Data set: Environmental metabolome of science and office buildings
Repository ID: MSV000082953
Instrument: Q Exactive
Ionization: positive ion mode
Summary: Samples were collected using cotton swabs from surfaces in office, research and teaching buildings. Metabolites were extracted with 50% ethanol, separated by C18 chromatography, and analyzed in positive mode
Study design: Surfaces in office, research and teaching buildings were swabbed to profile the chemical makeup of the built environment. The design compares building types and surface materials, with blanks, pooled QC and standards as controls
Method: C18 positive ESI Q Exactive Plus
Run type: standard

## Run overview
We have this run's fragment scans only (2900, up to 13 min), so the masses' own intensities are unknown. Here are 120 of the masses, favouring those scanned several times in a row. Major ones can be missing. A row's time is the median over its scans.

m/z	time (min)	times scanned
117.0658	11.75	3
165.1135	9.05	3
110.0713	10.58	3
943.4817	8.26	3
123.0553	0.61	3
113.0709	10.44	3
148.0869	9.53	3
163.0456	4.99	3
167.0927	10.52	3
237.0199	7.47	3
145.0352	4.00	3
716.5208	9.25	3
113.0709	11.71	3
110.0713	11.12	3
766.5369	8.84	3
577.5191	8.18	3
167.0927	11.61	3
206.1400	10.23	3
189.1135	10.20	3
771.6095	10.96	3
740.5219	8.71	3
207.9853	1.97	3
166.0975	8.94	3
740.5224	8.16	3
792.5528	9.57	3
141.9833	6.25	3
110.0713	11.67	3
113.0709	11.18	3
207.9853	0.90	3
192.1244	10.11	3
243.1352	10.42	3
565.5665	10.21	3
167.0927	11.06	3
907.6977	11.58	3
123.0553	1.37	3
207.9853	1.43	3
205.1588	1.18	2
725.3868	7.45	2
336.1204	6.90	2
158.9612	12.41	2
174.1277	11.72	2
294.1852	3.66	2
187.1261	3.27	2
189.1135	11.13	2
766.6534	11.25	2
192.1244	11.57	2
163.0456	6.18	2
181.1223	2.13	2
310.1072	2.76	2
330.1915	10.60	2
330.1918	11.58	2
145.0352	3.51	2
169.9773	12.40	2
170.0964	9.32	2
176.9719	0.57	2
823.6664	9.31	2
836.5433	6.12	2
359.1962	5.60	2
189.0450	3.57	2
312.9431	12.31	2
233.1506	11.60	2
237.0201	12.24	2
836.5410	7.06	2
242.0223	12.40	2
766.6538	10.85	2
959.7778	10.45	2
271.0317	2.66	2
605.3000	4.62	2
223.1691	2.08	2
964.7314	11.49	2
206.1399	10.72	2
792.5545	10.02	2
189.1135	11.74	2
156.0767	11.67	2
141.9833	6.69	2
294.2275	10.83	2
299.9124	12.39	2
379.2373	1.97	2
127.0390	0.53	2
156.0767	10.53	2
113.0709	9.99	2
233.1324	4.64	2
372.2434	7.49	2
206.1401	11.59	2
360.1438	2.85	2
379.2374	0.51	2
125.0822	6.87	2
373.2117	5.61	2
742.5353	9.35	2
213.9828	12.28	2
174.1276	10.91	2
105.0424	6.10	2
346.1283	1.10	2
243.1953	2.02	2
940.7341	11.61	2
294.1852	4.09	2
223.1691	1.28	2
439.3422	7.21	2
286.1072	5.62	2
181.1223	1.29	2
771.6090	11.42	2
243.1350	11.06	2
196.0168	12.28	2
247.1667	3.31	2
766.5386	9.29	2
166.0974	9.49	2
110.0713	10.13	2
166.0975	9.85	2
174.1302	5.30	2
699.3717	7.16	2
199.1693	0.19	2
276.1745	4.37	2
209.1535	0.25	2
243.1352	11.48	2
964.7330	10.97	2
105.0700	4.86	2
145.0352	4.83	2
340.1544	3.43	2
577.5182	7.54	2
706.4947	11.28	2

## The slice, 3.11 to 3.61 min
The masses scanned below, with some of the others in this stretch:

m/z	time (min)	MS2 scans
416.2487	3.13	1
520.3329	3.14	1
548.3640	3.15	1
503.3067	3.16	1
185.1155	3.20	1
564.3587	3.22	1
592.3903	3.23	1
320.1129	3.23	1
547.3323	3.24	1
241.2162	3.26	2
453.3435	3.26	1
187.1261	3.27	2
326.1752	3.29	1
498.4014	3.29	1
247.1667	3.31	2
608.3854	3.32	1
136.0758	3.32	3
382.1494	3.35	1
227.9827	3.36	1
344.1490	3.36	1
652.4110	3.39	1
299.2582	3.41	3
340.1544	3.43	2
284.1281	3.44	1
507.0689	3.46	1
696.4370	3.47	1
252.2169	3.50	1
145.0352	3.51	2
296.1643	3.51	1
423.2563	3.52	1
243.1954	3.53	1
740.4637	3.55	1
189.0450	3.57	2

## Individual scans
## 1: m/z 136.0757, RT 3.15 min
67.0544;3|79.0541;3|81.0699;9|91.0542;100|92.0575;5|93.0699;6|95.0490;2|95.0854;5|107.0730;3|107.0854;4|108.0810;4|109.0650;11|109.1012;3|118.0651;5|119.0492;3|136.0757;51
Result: Composition C8H10NO+; not identified further. Estimated probability 1.00.
Peak formulas, by exact mass:
  81.0699 C6H9+ loss of C2HNO
  91.0542 C7H7+ loss of CH3NO
  93.0699 C7H9+ loss of HNCO
  109.0650 C7H9O+ loss of HCN
  118.0651 C8H8N+ loss of H2O
  136.0757 C8H10NO+ precursor

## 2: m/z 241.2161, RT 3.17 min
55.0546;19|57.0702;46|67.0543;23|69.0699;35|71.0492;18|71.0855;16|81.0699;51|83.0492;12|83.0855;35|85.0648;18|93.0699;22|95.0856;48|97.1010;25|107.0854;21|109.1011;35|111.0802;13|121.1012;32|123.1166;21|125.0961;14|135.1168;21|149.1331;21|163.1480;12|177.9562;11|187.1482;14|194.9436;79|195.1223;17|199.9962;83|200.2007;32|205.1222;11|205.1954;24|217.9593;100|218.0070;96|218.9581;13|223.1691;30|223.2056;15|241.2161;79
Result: Ion C15H29O2+, likely [M+H]+ of C15H28O2; structure open. Estimated probability 0.79.
Peak formulas, by exact mass:
  55.0546 C4H7+ loss of C11H22O2
  57.0702 C4H9+ loss of C11H20O2
  67.0543 C5H7+ loss of C10H22O2
  69.0699 C5H9+ loss of C10H20O2
  71.0492 C4H7O+ loss of C11H22O
  71.0855 C5H11+ loss of C10H18O2
  81.0699 C6H9+ loss of C9H20O2
  83.0492 C5H7O+ loss of C10H22O
  83.0855 C6H11+ loss of C9H18O2
  85.0648 C5H9O+ loss of C10H20O
  93.0699 C7H9+
  95.0856 C7H11+ loss of C8H18O2
  97.1010 C7H13+ loss of C8H16O2
  107.0854 C8H11+
  109.1011 C8H13+ loss of C7H16O2
  111.0802 C7H11O+ loss of C8H18O
  121.1012 C9H13+
  123.1166 C9H15+ loss of C6H14O2
  125.0961 C8H13O+ loss of C7H16O
  163.1480 C12H19+
  205.1954 C15H25+ loss of 2 H2O
  223.2056 C15H27O+ loss of H2O
  241.2161 C15H29O2+ precursor

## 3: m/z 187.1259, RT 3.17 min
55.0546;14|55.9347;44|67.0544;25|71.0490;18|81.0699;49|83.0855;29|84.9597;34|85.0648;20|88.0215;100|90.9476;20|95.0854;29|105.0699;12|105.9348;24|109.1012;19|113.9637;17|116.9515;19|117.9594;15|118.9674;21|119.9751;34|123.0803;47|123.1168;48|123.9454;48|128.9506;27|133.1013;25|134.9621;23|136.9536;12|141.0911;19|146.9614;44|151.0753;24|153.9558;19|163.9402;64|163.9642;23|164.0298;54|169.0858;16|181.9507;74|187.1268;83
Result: Tentative composition C9H19N2S+. The call may need more than this one scan. Much of the strong signal is not assigned to this ion.

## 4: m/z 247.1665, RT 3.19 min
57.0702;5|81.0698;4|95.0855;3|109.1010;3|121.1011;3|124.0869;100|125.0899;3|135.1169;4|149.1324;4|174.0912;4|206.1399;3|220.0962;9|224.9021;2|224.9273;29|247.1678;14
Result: Tentative composition C12H19N6+. Estimated probability 0.57.
Peak formulas, by exact mass:
  57.0702 C4H9+ loss of C8H10N6
  124.0869 C6H10N3+ loss of C6H9N3
  247.1678 C12H19N6+ precursor

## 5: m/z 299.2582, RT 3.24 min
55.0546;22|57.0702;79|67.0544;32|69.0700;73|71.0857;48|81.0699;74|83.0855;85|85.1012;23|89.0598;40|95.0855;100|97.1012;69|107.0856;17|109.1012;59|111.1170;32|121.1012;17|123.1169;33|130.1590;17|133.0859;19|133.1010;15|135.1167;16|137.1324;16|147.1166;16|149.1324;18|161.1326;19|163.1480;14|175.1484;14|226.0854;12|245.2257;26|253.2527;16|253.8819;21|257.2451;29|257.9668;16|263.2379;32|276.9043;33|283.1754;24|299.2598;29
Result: Ion C18H35O3+, likely [M+H]+ of C18H34O3; structure open. Estimated probability 0.81. Class: Fatty Acyls.
Peak formulas, by exact mass:
  55.0546 C4H7+
  57.0702 C4H9+
  67.0544 C5H7+
  69.0700 C5H9+
  71.0857 C5H11+
  81.0699 C6H9+
  83.0855 C6H11+
  85.1012 C6H13+
  95.0855 C7H11+
  97.1012 C7H13+
  107.0856 C8H11+
  109.1012 C8H13+ loss of C10H22O3
  111.1170 C8H15+ loss of C10H20O3
  121.1012 C9H13+
  123.1169 C9H15+ loss of C9H20O3
  133.1010 C10H13+
  135.1167 C10H15+
  137.1324 C10H17+ loss of C8H18O3
  147.1166 C11H15+
  149.1324 C11H17+
  161.1326 C12H17+
  163.1480 C12H19+
  245.2257 C18H29+ loss of 3 H2O
  253.2527 C17H33O+ loss of CH2O2
  263.2379 C18H31O+ loss of 2 H2O
  299.2598 C18H35O3+ precursor

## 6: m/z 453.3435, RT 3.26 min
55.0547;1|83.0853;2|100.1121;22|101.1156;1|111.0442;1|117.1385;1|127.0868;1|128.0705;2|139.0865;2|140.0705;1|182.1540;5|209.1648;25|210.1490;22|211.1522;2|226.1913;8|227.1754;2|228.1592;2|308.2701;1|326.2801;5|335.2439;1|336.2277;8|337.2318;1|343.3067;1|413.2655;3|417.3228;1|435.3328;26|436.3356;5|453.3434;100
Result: Composition C24H45N4O4+; not identified further. Estimated probability 1.00. Class: Lactams.
Peak formulas, by exact mass:
  83.0853 C6H11+
  100.1121 C6H14N+
  128.0705 C6H10NO2+
  139.0865 C7H11N2O+
  182.1540 C11H20NO+
  209.1648 C12H21N2O+
  210.1490 C12H20NO2+
  226.1913 C12H24N3O+
  227.1754 C12H23N2O2+
  228.1592 C12H22NO3+
  308.2701 C18H34N3O+ loss of C6H11NO3
  326.2801 C18H36N3O2+ loss of C6H9NO2
  336.2277 C18H30N3O3+ loss of C6H15NO
  417.3228 C24H41N4O2+ loss of 2 H2O
  435.3328 C24H43N4O3+ loss of H2O
  453.3434 C24H45N4O4+ precursor

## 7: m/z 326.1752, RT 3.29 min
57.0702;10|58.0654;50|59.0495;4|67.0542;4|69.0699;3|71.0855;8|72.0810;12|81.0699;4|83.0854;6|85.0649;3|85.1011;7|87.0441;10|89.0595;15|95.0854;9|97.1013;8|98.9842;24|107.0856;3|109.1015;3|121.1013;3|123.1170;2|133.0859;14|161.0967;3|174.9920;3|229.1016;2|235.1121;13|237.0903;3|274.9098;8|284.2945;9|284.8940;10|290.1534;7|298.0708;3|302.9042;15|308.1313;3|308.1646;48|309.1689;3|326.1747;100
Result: Tentative composition C20H24NO3+. Estimated probability 0.80.
Peak formulas, by exact mass:
  57.0702 C4H9+
  58.0654 C3H8N+
  59.0495 C3H7O+
  67.0542 C5H7+
  69.0699 C5H9+
  71.0855 C5H11+
  72.0810 C4H10N+
  81.0699 C6H9+
  83.0854 C6H11+
  85.0649 C5H9O+
  85.1011 C6H13+
  87.0441 C4H7O2+
  95.0854 C7H11+
  97.1013 C7H13+
  107.0856 C8H11+
  109.1015 C8H13+
  121.1013 C9H13+
  123.1170 C9H15+
  161.0967 C11H13O+ loss of C9H11NO2
  229.1016 C18H13+
  235.1121 C17H15O+ loss of C3H9NO2
  237.0903 C16H13O2+ loss of C4H11NO
  290.1534 C20H20NO+ loss of 2 H2O
  308.1646 C20H22NO2+ loss of H2O
  326.1747 C20H24NO3+ precursor

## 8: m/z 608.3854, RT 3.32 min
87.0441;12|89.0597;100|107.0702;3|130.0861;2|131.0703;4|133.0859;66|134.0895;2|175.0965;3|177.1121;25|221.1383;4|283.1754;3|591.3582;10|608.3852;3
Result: Level 3: C26H54O14 | [M+NH4]+ | HO-PEG13-OH or isomer | C(CO)OCCOCCOCCOCCOCCOCCOCCOCCOCCOCCOCCOCCO.
Peak formulas, by exact mass:
  87.0441 C4H7O2+
  89.0597 C4H9O2+
  133.0859 C6H13O3+
  177.1121 C8H17O4+
  221.1383 C10H21O5+
  608.3852 C26H58NO14+ precursor

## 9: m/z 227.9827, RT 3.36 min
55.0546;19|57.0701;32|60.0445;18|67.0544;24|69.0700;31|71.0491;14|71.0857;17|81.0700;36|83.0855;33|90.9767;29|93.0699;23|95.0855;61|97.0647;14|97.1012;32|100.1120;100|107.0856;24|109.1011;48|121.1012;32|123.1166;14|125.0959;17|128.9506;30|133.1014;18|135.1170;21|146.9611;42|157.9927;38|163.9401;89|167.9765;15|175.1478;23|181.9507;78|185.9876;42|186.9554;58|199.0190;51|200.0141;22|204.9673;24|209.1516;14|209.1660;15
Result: Probably not a sample metabolite as such: iron adduct ion, FeC6H8N2O4+. A better scan would help confirm this. Estimated probability 0.80.

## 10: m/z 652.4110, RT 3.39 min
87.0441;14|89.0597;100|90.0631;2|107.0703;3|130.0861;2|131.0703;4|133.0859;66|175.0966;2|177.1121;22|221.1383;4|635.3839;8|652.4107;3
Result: [M+NH4]+ of C28H58O15. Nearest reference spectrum HO-PEG14-OH, OCCOCCOCCOCCOCCOCCOCCOCCOCCOCCOCCOCCOCCOCCO; the fit is partial, so an isomer is as likely.
Peak formulas, by exact mass:
  87.0441 C4H7O2+
  89.0597 C4H9O2+
  131.0703 C6H11O3+
  133.0859 C6H13O3+
  175.0966 C8H15O4+
  177.1121 C8H17O4+
  221.1383 C10H21O5+
  652.4107 C28H62NO15+ precursor

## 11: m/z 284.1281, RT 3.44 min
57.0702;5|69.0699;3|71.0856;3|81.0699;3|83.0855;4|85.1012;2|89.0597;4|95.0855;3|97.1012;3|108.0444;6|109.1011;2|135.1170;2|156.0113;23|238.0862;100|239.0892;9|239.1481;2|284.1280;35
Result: Ion C17H18NO3+, likely [M+H]+ of C17H17NO3; structure open. Estimated probability 0.73.
Peak formulas, by exact mass:
  57.0702 C4H9+
  83.0855 C6H11+
  108.0444 C6H6NO+ loss of C11H12O2
  238.0862 C15H12NO2+ loss of C2H6O
  284.1280 C17H18NO3+ precursor

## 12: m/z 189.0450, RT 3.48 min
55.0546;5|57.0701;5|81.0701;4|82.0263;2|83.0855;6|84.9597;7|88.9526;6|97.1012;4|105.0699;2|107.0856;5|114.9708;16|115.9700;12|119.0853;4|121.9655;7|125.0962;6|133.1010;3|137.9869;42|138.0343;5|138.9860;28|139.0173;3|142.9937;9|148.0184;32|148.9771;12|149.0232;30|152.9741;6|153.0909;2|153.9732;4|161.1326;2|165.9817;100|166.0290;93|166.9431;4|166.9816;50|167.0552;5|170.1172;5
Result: Probably not a sample metabolite as such: iron adduct ion, FeC6H15NO2+. Estimated probability 0.90.

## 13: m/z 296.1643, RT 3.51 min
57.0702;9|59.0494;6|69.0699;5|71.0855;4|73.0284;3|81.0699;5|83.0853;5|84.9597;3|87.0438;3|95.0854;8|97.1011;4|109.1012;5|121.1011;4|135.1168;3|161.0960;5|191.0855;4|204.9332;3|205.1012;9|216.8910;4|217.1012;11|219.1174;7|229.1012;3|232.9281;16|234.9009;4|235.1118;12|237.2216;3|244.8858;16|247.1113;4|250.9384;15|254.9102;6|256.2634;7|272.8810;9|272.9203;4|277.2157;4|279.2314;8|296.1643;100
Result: Tentative composition C19H22NO2+. Estimated probability 0.68.
Chance of each structure for C19H21NO2 [M+H]+:
  12% Cc1cccc2c1Oc1ccccc1C1(O)CCN(C)CC21
  4% CNCCCC12OC(c3ccccc31)C(O)c1ccccc12
  84% none of these
Peak formulas, by exact mass:
  57.0702 C4H9+
  59.0494 C3H7O+
  69.0699 C5H9+
  71.0855 C5H11+
  73.0284 C3H5O2+
  81.0699 C6H9+
  83.0853 C6H11+
  87.0438 C4H7O2+
  95.0854 C7H11+
  97.1011 C7H13+ loss of C12H9NO2
  109.1012 C8H13+ loss of C11H9NO2
  121.1011 C9H13+ loss of C10H9NO2
  135.1168 C10H15+ loss of C9H7NO2
  161.0960 C11H13O+ loss of C8H9NO
  191.0855 C15H11+ loss of C4H11NO2
  205.1012 C16H13+ loss of C3H9NO2
  217.1012 C17H13+
  219.1174 C17H15+ loss of C2H7NO2
  229.1012 C18H13+
  235.1118 C17H15O+ loss of C2H7NO
  247.1113 C18H15O+
  296.1643 C19H22NO2+ precursor

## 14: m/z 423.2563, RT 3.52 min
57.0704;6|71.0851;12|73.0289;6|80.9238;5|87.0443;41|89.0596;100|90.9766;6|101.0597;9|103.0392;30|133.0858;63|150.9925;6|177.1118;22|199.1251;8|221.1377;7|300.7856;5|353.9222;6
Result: Low-mass fragments fit 133.0858 C6H13O3+, 103.0392 C4H7O3+, 101.0597 C5H9O2+, 89.0596 C4H9O2+, 87.0443 C4H7O2+, 71.0851 C5H11+.

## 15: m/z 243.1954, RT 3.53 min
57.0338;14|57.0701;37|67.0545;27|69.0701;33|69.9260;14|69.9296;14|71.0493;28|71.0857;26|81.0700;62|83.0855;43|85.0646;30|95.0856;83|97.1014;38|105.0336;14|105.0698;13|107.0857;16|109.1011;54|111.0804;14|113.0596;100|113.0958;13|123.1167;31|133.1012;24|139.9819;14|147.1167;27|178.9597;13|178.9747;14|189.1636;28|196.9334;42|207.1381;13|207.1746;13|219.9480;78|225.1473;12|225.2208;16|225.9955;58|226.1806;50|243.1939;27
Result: Ion C14H27O3+, likely [M+H]+ of C14H26O3; structure open. Estimated probability 0.84.
Peak formulas, by exact mass:
  57.0338 C3H5O+ loss of C11H22O2
  57.0701 C4H9+ loss of C10H18O3
  67.0545 C5H7+ loss of C9H20O3
  69.0701 C5H9+ loss of C9H18O3
  71.0493 C4H7O+ loss of C10H20O2
  71.0857 C5H11+ loss of C9H16O3
  81.0700 C6H9+ loss of C8H18O3
  83.0855 C6H11+ loss of C8H16O3
  85.0646 C5H9O+ loss of C9H18O2
  95.0856 C7H11+ loss of C7H16O3
  97.1014 C7H13+ loss of C7H14O3
  105.0698 C8H9+
  107.0857 C8H11+
  109.1011 C8H13+ loss of C6H14O3
  111.0804 C7H11O+ loss of C7H16O2
  113.0596 C6H9O2+ loss of C8H18O
  113.0958 C7H13O+ loss of C7H14O2
  123.1167 C9H15+ loss of C5H12O3
  133.1012 C10H13+
  147.1167 C11H15+
  189.1636 C14H21+ loss of 3 H2O
  207.1746 C14H23O+ loss of 2 H2O
  243.1939 C14H27O3+ precursor

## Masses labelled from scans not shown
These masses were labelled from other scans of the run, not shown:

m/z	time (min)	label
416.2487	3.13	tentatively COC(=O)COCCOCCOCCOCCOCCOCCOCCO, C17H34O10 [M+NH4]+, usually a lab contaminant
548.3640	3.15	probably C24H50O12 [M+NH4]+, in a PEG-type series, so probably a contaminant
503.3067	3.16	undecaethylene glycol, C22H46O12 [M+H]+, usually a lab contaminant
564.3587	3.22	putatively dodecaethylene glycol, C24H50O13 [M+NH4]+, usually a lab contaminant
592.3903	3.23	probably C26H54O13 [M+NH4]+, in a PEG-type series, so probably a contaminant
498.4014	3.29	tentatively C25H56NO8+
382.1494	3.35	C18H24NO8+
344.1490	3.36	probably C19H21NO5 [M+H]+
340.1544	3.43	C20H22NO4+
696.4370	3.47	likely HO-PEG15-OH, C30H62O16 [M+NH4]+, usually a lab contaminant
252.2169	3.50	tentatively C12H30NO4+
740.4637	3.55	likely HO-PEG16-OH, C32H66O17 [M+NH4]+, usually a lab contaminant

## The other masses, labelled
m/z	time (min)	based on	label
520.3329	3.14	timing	probably [M+NH4]+ of the molecule that gives 503.3067 (undecaethylene glycol), usually a lab contaminant
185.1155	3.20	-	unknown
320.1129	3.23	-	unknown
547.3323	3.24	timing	probably [M+H]+ of the molecule that gives 564.3587 (putatively dodecaethylene glycol), usually a lab contaminant
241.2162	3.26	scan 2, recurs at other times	probably C15H28O2 [M+H]+ (perhaps background, or a peak's tail)
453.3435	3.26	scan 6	C24H45N4O4+
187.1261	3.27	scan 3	tentatively C9H19N2S+ (the spectrum may be mixed)
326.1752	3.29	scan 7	tentatively C20H24NO3+
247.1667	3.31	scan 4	tentatively C12H19N6+
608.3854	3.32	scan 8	tentatively HO-PEG13-OH or an isomer, C26H54O14 [M+NH4]+, usually a lab contaminant
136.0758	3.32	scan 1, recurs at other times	C8H10NO+ (perhaps background, or a peak's tail)
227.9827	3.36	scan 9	probably an iron adduct ion
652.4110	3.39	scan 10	tentatively HO-PEG14-OH or an isomer, C28H58O15 [M+NH4]+, usually a lab contaminant
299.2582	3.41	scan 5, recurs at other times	probably C18H34O3 [M+H]+ (perhaps background, or a peak's tail)
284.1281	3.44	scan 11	probably C17H17NO3 [M+H]+
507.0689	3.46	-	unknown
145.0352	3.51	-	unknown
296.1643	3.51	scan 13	tentatively C19H22NO2+
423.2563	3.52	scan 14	unknown
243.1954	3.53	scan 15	probably C14H26O3 [M+H]+
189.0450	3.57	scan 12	probably an iron adduct ion

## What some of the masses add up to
- At 3.16 min, 2 masses probably come from one molecule, undecaethylene glycol (C22H46O12), usually a lab contaminant: 503.3067 [M+H]+ and 520.3329 [M+NH4]+.
- At 3.22 min, 2 masses probably come from one molecule, putatively dodecaethylene glycol (C24H50O13), usually a lab contaminant: 564.3587 [M+NH4]+ and 547.3323 [M+H]+.